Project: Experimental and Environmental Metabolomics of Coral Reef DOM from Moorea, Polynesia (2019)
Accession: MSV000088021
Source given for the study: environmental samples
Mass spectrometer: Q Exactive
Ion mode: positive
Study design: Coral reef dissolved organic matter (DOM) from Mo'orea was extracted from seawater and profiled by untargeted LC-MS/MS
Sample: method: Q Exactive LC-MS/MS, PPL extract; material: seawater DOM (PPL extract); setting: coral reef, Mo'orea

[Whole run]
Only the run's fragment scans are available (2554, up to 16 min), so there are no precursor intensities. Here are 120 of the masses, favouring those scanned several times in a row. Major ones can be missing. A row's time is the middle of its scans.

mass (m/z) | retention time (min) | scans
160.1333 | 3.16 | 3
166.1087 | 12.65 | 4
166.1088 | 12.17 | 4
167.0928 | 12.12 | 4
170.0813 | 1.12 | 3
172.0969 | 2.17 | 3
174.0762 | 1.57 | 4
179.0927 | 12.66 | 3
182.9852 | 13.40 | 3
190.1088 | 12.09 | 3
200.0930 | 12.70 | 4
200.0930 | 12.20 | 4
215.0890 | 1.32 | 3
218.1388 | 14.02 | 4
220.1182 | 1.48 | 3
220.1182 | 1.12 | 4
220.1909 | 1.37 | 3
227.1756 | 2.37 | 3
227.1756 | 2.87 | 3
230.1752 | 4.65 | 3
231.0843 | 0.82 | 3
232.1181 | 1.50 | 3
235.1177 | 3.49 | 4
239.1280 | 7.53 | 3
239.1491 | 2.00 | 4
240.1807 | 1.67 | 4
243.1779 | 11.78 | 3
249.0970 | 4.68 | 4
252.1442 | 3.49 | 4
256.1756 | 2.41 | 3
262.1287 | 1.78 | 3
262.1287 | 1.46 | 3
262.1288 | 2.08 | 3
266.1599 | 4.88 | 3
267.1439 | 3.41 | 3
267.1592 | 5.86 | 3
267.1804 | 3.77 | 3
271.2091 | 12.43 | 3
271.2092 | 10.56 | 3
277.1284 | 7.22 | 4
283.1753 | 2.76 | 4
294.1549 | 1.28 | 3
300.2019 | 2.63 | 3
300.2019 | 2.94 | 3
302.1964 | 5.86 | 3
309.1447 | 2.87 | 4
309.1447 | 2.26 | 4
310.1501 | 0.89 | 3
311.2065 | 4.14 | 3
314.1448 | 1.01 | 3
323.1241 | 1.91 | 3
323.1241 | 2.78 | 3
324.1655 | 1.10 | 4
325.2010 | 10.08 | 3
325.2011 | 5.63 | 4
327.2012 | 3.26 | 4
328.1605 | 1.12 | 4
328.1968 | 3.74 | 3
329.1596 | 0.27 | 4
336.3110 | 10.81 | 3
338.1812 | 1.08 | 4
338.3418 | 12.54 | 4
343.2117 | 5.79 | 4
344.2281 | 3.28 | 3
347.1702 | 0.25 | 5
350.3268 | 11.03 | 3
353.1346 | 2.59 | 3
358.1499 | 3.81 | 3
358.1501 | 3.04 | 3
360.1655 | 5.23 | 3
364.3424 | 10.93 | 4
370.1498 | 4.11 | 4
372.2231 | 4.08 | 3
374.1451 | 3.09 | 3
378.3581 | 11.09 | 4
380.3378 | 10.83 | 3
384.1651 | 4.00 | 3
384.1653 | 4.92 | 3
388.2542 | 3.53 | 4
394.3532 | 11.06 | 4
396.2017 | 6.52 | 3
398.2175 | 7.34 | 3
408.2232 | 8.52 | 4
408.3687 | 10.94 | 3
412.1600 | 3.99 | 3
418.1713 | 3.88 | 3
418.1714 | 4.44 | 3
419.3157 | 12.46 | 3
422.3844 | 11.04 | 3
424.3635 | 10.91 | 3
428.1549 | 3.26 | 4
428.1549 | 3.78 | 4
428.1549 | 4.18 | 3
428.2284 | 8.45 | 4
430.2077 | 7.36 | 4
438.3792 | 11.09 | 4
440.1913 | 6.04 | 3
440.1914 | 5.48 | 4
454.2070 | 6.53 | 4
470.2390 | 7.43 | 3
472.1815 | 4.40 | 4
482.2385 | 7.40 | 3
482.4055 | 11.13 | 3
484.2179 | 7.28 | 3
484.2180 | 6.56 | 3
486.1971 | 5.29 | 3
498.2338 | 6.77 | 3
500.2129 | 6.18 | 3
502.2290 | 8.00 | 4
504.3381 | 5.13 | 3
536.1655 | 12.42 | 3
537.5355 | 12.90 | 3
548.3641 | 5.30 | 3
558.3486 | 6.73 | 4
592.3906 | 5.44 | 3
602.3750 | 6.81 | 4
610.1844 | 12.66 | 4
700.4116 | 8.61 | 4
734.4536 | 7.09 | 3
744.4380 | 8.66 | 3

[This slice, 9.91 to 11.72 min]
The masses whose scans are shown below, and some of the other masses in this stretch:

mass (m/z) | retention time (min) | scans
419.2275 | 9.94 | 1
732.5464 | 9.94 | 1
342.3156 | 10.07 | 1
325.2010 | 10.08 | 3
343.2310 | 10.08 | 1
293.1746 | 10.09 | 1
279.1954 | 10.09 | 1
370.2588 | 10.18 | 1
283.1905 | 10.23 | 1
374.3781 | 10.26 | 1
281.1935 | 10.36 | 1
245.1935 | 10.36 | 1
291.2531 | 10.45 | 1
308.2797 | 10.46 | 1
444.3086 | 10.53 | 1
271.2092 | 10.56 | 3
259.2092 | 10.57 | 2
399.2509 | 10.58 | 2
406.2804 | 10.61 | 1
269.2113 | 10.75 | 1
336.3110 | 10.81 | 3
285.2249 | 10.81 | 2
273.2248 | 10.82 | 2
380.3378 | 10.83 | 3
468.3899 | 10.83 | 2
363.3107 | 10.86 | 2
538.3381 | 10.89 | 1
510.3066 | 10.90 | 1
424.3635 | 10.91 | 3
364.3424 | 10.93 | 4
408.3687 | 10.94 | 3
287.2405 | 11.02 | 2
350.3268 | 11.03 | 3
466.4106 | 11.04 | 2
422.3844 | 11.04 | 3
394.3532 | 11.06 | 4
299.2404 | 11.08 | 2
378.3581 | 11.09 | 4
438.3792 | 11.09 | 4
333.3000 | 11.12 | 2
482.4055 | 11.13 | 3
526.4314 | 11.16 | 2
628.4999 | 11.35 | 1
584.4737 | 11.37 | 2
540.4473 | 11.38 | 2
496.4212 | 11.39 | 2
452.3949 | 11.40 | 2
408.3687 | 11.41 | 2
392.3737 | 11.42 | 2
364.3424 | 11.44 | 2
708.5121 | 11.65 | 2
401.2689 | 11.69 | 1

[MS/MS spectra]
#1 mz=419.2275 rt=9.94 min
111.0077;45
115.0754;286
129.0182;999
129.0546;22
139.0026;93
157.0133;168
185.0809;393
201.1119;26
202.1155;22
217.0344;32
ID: Tentatively CCCCOC(=O)COC(=O)CC(O)(CC(=O)OCCCC)C(=O)OCCCC or a related isomer (C20H34O9, [M+H]+). (p = 0.51). Class: Carboxylic acids and derivatives.
Peak assignments:
185.0809 C9H13O4+
157.0133 C6H5O5+
129.0182 C5H5O4+
115.0754 C6H11O2+
111.0077 C5H3O3+

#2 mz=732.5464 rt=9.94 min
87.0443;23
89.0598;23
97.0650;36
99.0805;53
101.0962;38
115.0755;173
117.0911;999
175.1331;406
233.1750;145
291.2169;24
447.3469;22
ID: Likely PPG (12), CC(O)COC(C)COC(C)COC(C)COC(C)COC(C)COC(C)COC(C)COC(C)COC(C)COC(C)COC(C)CO (C36H74O13, [M+NH4]+). (p = 0.89). Class: Organooxygen compounds.
Peak assignments:
233.1750 C12H25O4+
175.1331 C9H19O3+
117.0911 C6H13O2+
115.0755 C6H11O2+
99.0805 C6H11O+
Possible structures for C36H74O13 [M+NH4]+ (probability):
PPG (12), CC(O)COC(C)COC(C)COC(C)COC(C)COC(C)COC(C)COC(C)COC(C)COC(C)COC(C)COC(C)CO 0.89
none of these 0.11

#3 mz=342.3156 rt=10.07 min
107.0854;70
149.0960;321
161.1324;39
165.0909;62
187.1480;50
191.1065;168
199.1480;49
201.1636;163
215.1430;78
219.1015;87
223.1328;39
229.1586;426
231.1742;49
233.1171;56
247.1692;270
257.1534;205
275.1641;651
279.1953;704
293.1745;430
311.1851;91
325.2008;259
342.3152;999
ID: Low-mass fragments fit 161.1324 C12H17+, 107.0854 C8H11+.

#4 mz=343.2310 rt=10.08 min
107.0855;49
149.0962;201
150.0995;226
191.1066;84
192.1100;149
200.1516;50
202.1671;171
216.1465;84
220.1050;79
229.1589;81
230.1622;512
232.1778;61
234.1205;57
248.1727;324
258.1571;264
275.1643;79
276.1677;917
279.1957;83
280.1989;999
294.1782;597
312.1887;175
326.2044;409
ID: Best ion formula, uncertain: C18H32NO5+. What was isolated is the M+1 isotope of that ion.

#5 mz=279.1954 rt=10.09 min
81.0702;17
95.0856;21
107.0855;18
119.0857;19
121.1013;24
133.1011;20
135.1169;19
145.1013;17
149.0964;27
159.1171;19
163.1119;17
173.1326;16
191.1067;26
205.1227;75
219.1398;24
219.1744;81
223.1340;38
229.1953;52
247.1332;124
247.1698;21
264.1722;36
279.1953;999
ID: The ion is C17H27O3+. (p = 1.00).
Peak assignments:
279.1953 precursor
264.1722 C16H24O3+•
247.1698 C16H23O2+
223.1340 C13H19O3+
219.1744 C15H23O+
205.1227 C13H17O2+
191.1067 C12H15O2+
173.1326 C13H17+
163.1119 C11H15O+
159.1171 C12H15+
149.0964 C10H13O+
145.1013 C11H13+
135.1169 C10H15+
133.1011 C10H13+
121.1013 C9H13+
119.0857 C9H11+
107.0855 C8H11+
95.0856 C7H11+
81.0702 C6H9+

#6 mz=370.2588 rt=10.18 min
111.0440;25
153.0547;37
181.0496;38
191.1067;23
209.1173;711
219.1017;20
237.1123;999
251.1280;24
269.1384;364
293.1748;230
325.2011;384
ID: Best ion formula, uncertain: C20H36NO5+. (p = 0.60).
Peak assignments:
325.2011 C18H29O5+
293.1748 C17H25O4+
269.1384 C14H21O5+
209.1173 C12H17O3+

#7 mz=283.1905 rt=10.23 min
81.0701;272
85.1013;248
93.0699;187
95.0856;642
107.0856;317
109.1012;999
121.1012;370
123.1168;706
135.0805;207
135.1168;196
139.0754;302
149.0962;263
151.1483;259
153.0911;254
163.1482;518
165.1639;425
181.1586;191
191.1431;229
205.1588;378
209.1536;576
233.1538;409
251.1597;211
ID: Likely formula C16H26O4 ([M+H]+, ion C16H27O4+). (p = 0.83).
Peak assignments:
233.1538 C15H21O2+
209.1536 C13H21O2+
205.1588 C14H21O+
191.1431 C13H19O+
181.1586 C12H21O+
165.1639 C12H21+
163.1482 C12H19+
153.0911 C9H13O2+
151.1483 C11H19+
149.0962 C10H13O+
139.0754 C8H11O2+
135.1168 C10H15+
135.0805 C9H11O+
123.1168 C9H15+
121.1012 C9H13+
109.1012 C8H13+
107.0856 C8H11+
95.0856 C7H11+
93.0699 C7H9+
85.1013 C6H13+
81.0701 C6H9+

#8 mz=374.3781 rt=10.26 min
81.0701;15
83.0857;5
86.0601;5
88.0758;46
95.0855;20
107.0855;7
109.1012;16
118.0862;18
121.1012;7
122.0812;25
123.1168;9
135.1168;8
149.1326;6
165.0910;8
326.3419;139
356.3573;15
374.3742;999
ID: Low-mass fragments fit 135.1168 C10H15+, 123.1168 C9H15+, 122.0812 C4H12NO3+, 121.1012 C9H13+, 118.0862 C5H12NO2+, 109.1012 C8H13+, 95.0855 C7H11+, 88.0758 C4H10NO+, 81.0701 C6H9+.

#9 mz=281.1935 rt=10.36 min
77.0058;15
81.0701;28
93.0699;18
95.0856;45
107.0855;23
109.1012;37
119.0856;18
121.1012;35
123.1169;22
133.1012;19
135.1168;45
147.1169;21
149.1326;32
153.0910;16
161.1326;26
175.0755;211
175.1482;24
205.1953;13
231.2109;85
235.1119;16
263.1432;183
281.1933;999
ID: Low-mass fragments fit 161.1326 C12H17+, 149.1326 C11H17+, 147.1169 C11H15+, 135.1168 C10H15+, 133.1012 C10H13+, 123.1169 C9H15+, 121.1012 C9H13+, 119.0856 C9H11+, 109.1012 C8H13+, 107.0855 C8H11+, 95.0856 C7H11+, 93.0699 C7H9+, 81.0701 C6H9+.

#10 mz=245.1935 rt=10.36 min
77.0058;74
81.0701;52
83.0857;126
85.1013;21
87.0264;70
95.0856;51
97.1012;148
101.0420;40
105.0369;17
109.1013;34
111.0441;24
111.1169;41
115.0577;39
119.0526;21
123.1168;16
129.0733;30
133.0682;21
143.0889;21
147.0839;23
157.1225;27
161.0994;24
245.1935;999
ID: Likely formula C14H28OS ([M+H]+, ion C14H29OS+). (p = 0.90).
Peak assignments:
245.1935 precursor
161.0994 C8H17OS+
147.0839 C7H15OS+
143.0889 C8H15S+
133.0682 C6H13OS+
129.0733 C7H13S+
123.1168 C9H15+
119.0526 C5H11OS+
115.0577 C6H11S+
111.1169 C8H15+
109.1013 C8H13+
105.0369 C4H9OS+
101.0420 C5H9S+
97.1012 C7H13+
95.0856 C7H11+
87.0264 C4H7S+
85.1013 C6H13+
83.0857 C6H11+
81.0701 C6H9+
77.0058 C2H5OS+

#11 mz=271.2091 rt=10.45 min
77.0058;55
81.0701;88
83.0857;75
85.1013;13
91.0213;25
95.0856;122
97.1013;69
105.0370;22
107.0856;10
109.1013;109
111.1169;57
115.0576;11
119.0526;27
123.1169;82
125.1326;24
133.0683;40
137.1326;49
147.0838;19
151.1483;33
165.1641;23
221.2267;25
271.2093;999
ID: Likely formula C16H30OS ([M+H]+, ion C16H31OS+). (p = 0.88).
Peak assignments:
271.2093 precursor
221.2267 C16H29+
165.1641 C12H21+
151.1483 C11H19+
147.0838 C7H15OS+
137.1326 C10H17+
133.0683 C6H13OS+
125.1326 C9H17+
123.1169 C9H15+
119.0526 C5H11OS+
115.0576 C6H11S+
111.1169 C8H15+
109.1013 C8H13+
107.0856 C8H11+
105.0370 C4H9OS+
97.1013 C7H13+
95.0856 C7H11+
91.0213 C3H7OS+
85.1013 C6H13+
83.0857 C6H11+
81.0701 C6H9+
77.0058 C2H5OS+

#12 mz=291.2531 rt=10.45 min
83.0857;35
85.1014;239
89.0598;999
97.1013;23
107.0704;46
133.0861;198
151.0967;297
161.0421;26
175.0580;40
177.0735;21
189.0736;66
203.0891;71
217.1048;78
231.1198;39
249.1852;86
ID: Tentatively 2-[2-(2-decoxyethoxy)ethoxy]ethanol, CCCCCCCCCCOCCOCCOCCO or a related isomer (C16H34O4, [M+H]+). (p = 0.55). Class: Organooxygen compounds.
Peak assignments:
151.0967 C6H15O4+
107.0704 C4H11O3+
85.1014 C6H13+

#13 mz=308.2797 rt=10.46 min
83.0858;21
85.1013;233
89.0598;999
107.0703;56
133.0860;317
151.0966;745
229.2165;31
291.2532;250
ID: Elutes with scan 12, and together they fit one molecule, C16H34O4, as [M+H]+ there and [M+NH4]+ here. Tentatively 2-[2-(2-decoxyethoxy)ethoxy]ethanol, CCCCCCCCCCOCCOCCOCCO or a related isomer (C16H34O4, [M+NH4]+). (p = 0.56). Class: Organooxygen compounds.
Peak assignments:
291.2532 C16H35O4+
151.0966 C6H15O4+
107.0703 C4H11O3+
85.1013 C6H13+

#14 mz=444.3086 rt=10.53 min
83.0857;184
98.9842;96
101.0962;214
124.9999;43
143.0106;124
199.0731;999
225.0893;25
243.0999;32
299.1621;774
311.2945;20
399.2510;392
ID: Likely formula C20H43O7P ([M+NH4]+, ion C20H47NO7P+). (p = 0.85).
Peak assignments:
399.2510 C18H40O7P+
299.1621 C12H28O6P+
199.0731 C6H16O5P+
143.0106 C2H8O5P+
124.9999 C2H6O4P+
101.0962 C6H13O+
98.9842 H4O4P+
83.0857 C6H11+
Possible structures for C20H43O7P [M+NH4]+ (probability):
CCCCCCOCCOP(=O)(OCCOCCCC)OCCOCCCC (in silico) 0.10
none of these 0.90

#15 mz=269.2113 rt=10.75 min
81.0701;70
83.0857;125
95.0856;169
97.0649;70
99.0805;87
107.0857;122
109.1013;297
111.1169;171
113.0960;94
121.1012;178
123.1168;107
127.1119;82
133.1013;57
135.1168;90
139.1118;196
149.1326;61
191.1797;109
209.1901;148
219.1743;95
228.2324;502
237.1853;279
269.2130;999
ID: Best ion formula, uncertain: C16H29O3+. (p = 0.81).
Peak assignments:
269.2130 precursor
237.1853 C15H25O2+
219.1743 C15H23O+
209.1901 C14H25O+
191.1797 C14H23+
149.1326 C11H17+
139.1118 C9H15O+
135.1168 C10H15+
133.1013 C10H13+
127.1119 C8H15O+
123.1168 C9H15+
121.1012 C9H13+
113.0960 C7H13O+
111.1169 C8H15+
109.1013 C8H13+
107.0857 C8H11+
99.0805 C6H11O+
97.0649 C6H9O+
95.0856 C7H11+
83.0857 C6H11+
81.0701 C6H9+

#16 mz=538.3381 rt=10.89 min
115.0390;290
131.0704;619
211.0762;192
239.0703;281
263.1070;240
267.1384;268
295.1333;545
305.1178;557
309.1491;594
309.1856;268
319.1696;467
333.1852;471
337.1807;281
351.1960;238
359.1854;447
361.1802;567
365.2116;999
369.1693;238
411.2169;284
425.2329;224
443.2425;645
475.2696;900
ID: Low-mass fragments fit 131.0704 C6H11O3+, 115.0390 C5H7O3+.

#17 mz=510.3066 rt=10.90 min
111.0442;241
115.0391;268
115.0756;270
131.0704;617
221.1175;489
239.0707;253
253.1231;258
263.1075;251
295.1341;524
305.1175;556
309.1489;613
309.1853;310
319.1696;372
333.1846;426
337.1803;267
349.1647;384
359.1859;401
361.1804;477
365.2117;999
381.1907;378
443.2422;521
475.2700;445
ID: Mass differences fit H2O + NH3 to 475.2700. Low-mass fragments fit 131.0704 C6H11O3+, 115.0756 C6H11O2+, 115.0391 C5H7O3+, 111.0442 C6H7O2+.

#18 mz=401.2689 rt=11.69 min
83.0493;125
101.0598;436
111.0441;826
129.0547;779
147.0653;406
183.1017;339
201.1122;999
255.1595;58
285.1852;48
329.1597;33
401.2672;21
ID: Best ion formula, uncertain: C25H37O4+. (p = 0.69).
Peak assignments:
401.2672 precursor
285.1852 C19H25O2+
255.1595 C14H23O4+
201.1122 C10H17O4+
183.1017 C10H15O3+
147.0653 C6H11O4+
129.0547 C6H9O3+
111.0441 C6H7O2+
101.0598 C5H9O2+
83.0493 C5H7O+
Possible structures for C25H36O4 [M+H]+ (probability):
Oleiferinone, O=C(CCCCCCCCCCCCc1ccccc1)C1=C(O)C(O)CCC1=O 0.17
none of these 0.83

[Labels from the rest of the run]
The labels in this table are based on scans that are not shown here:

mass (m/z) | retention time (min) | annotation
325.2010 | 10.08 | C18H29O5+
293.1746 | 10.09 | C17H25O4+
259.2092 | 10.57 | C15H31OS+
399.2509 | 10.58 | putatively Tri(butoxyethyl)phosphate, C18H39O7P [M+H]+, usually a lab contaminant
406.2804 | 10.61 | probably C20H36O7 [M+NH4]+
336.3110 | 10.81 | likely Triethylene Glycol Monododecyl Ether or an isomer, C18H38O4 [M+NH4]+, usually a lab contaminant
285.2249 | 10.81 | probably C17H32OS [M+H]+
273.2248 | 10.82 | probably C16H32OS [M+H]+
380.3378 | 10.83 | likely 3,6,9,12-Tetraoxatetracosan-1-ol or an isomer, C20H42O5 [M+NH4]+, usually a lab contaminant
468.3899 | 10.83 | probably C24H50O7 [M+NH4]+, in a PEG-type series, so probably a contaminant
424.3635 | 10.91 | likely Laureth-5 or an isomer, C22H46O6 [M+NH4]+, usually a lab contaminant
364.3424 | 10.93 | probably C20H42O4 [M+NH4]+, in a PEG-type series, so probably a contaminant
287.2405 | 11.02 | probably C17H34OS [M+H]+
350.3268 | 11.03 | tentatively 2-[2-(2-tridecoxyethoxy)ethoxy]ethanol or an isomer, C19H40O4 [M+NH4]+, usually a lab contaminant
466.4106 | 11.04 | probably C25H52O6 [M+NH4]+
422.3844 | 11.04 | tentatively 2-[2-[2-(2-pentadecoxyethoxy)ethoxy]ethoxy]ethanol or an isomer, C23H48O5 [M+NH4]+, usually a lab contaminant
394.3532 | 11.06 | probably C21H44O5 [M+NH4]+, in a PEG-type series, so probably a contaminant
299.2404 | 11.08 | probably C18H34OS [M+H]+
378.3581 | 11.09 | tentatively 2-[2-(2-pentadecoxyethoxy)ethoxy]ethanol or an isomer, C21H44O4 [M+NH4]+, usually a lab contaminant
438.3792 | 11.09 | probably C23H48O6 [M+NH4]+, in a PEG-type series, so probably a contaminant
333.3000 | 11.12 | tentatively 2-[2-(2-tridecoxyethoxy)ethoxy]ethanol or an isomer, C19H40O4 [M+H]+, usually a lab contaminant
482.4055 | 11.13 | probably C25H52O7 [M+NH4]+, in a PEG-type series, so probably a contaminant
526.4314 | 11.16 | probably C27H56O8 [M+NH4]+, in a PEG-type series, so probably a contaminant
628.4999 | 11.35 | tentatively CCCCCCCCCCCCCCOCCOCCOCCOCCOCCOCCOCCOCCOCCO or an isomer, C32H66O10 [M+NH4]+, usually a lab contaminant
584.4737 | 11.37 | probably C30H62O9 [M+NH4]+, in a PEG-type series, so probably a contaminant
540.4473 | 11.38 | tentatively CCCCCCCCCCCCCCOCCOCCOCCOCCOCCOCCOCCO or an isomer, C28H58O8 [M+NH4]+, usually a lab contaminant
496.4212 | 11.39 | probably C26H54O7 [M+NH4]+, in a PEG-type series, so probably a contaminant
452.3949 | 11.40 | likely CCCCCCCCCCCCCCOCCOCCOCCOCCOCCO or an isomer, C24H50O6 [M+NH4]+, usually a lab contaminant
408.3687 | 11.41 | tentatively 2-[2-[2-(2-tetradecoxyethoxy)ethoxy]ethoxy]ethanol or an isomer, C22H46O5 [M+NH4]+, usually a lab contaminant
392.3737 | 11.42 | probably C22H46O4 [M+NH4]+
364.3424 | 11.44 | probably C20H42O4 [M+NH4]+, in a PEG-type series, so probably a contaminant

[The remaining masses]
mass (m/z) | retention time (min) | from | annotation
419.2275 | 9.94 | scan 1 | tentatively CCCCOC(=O)COC(=O)CC(O)(CC(=O)OCCCC)C(=O)OCCCC or an isomer, C20H34O9 [M+H]+, usually a lab contaminant
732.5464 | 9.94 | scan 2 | likely PPG (12), C36H74O13 [M+NH4]+, usually a lab contaminant
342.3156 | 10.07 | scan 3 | unlabelled
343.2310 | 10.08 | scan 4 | perhaps an isotope peak of C18H32NO5+
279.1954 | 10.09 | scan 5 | C17H27O3+
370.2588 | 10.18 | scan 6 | tentatively C20H36NO5+
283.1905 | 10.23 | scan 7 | probably C16H26O4 [M+H]+
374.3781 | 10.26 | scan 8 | unlabelled
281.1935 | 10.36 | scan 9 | unlabelled
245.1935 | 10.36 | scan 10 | probably C14H28OS [M+H]+
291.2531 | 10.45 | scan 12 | tentatively 2-[2-(2-decoxyethoxy)ethoxy]ethanol or an isomer, C16H34O4 [M+H]+, usually a lab contaminant
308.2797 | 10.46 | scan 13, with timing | probably [M+NH4]+ of the molecule that gives 291.2531 (tentatively 2-[2-(2-decoxyethoxy)ethoxy]ethanol or an isomer), usually a lab contaminant
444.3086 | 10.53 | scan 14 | probably C20H43O7P [M+NH4]+
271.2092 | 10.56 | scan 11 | probably C16H30OS [M+H]+
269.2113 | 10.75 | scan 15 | tentatively C16H29O3+
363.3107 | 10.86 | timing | probably [M+H]+ of the molecule that gives 380.3378 (likely 3,6,9,12-Tetraoxatetracosan-1-ol or an isomer), usually a lab contaminant
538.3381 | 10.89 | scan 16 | unlabelled
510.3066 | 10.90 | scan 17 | unlabelled
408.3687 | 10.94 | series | probably a PEG-type polymer or detergent, one of a series with steps of C2H4O
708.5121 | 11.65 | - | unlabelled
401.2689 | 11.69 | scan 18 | tentatively C25H37O4+

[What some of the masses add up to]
- At 10.45 min, 2 masses probably come from one molecule, tentatively 2-[2-(2-decoxyethoxy)ethoxy]ethanol or an isomer (C16H34O4), usually a lab contaminant: 291.2531 [M+H]+ and 308.2797 [M+NH4]+.
- At 10.83 min, 2 masses probably come from one molecule, likely 3,6,9,12-Tetraoxatetracosan-1-ol or an isomer (C20H42O5), usually a lab contaminant: 380.3378 [M+NH4]+ and 363.3107 [M+H]+.